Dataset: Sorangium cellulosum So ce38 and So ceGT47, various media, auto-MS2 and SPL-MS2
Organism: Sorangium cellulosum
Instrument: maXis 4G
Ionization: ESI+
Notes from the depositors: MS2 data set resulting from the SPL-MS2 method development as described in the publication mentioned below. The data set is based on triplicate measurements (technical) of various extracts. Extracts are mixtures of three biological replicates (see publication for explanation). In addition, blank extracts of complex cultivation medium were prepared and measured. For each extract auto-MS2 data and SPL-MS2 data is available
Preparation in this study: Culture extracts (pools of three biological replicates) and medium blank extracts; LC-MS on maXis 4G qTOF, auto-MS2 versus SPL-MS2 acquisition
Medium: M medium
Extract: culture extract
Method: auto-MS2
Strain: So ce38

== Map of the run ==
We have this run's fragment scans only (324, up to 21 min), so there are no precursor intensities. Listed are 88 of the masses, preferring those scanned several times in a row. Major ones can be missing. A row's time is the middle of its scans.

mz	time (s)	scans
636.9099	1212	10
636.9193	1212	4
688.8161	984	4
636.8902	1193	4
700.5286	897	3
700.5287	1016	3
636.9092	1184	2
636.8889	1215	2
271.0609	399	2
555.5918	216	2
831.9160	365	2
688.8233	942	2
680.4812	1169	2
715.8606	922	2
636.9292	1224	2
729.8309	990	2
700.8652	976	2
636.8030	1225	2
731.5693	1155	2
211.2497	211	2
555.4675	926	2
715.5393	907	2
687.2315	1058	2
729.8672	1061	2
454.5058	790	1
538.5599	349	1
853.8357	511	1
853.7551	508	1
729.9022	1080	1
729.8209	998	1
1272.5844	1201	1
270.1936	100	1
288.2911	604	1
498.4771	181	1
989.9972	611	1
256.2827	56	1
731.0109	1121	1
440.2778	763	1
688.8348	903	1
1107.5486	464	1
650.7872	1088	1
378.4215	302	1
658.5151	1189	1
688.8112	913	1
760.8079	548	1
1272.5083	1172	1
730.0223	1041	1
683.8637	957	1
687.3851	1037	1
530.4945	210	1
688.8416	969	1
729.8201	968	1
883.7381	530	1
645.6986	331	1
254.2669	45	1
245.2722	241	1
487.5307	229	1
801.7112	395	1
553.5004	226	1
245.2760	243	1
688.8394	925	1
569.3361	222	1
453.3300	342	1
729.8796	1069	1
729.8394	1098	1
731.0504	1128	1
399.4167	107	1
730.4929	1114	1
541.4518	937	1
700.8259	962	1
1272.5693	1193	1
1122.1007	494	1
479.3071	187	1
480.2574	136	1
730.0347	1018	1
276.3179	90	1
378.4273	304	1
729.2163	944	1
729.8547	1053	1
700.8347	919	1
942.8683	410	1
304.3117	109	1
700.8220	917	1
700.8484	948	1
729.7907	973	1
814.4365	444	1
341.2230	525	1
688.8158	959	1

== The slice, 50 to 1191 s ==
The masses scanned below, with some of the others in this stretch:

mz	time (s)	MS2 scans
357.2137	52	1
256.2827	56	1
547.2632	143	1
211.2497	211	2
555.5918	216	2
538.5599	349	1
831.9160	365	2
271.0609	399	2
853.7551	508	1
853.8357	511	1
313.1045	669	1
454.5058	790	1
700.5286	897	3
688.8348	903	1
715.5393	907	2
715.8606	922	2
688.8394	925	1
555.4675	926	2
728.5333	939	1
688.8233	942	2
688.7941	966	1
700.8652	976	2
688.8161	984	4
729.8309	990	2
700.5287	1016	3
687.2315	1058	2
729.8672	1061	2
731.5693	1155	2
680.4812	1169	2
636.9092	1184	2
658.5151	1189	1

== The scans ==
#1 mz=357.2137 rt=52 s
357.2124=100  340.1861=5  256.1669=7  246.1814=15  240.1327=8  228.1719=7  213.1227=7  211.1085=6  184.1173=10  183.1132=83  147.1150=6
Ranked ion formulas (unconfirmed): C19H30N2NaO3+, score 0.17. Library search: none.

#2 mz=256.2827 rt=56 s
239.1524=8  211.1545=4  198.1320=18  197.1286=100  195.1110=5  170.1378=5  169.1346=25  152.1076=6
Formula: undetermined. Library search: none.

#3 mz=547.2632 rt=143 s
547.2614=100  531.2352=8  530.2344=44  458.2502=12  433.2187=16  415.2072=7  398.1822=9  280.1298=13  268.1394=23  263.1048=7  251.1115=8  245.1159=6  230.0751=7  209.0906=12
Ranked ion formulas (unconfirmed): C28H39N2O9+, score 0.41; C26H40N2NaO9+, score 0.15. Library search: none.

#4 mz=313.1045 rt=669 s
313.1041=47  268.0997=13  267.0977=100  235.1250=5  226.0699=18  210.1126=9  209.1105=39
Ion C14H21N2O2S2+, likely [M+H]+ of C14H20N2O2S2; structure open. (p = 0.80).
Assigned peaks:
313.1041: C14H21N2O2S2+ (precursor)
267.0977: C13H19N2S2+
235.1250: C13H19N2S+
226.0699: C14H12NS+
209.1105: C11H17N2S+

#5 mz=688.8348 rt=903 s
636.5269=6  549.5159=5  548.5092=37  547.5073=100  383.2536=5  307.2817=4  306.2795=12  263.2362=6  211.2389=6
Likely inorganic or metal-containing ion. (p = 0.80)

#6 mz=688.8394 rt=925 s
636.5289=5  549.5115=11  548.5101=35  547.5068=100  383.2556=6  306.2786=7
Likely inorganic or metal-containing ion. (p = 0.80)

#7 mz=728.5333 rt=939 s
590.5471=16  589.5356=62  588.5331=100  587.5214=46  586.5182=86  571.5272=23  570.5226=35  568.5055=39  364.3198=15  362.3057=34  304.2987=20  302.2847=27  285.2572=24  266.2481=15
Ranked ion formulas (unconfirmed): C40H74NO10+, score 0.15. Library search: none.

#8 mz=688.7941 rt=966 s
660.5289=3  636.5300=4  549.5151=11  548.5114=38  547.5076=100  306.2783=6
Likely inorganic or metal-containing ion. (p = 0.80)

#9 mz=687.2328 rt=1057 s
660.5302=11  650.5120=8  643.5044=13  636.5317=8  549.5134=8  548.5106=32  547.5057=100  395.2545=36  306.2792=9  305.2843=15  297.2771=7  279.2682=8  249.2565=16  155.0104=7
Tentative composition C36H40NaO12+. Much of the strong signal is not assigned to this ion.

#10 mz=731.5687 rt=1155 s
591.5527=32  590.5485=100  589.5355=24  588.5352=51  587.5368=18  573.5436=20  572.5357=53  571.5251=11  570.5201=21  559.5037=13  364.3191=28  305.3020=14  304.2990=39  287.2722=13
A weak lead: PE-Cer 38:2;O3, C40H79N2O7P, [M+H]+. (p = 0.51).
Assigned peaks:
590.5485: C38H72NO3+
588.5352: C38H70NO3+
364.3191: C23H42NO2+
304.2990: C21H38N+
287.2722: C21H35+

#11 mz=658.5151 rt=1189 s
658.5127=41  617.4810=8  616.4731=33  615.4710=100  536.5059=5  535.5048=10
Ranked ion formulas (unconfirmed): C37H73NO6P+, score 0.55. If right, neutral C37H72NO6P, [M+H]+. Assuming C37H73NO6P+: fragment formulas: 615.4710 C35H68O6P+, 536.5059 C34H66NO3+, 535.5048 C35H67O3+. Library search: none.

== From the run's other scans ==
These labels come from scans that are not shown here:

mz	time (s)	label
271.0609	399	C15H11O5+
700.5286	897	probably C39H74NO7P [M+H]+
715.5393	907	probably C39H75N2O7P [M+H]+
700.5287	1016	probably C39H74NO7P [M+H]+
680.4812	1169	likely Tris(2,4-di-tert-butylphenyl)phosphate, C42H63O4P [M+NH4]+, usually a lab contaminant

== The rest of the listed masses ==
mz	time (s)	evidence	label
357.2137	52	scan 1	unlabelled
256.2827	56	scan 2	unlabelled
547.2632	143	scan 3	unlabelled
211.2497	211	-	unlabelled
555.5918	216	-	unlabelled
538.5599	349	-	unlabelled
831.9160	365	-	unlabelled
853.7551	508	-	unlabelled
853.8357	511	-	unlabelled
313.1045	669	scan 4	probably C14H20N2O2S2 [M+H]+
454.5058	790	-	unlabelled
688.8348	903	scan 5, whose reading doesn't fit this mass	unlabelled
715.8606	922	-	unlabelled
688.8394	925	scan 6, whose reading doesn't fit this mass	unlabelled
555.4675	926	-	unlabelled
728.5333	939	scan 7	unlabelled
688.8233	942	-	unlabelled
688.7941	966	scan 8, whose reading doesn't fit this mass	unlabelled
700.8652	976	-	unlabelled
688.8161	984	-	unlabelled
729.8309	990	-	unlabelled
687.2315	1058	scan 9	tentatively C36H40NaO12+ (the spectrum may be mixed)
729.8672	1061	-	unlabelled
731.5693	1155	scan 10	tentatively PE-Cer 38:2;O3, C40H79N2O7P [M+H]+
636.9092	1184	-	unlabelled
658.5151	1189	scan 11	unlabelled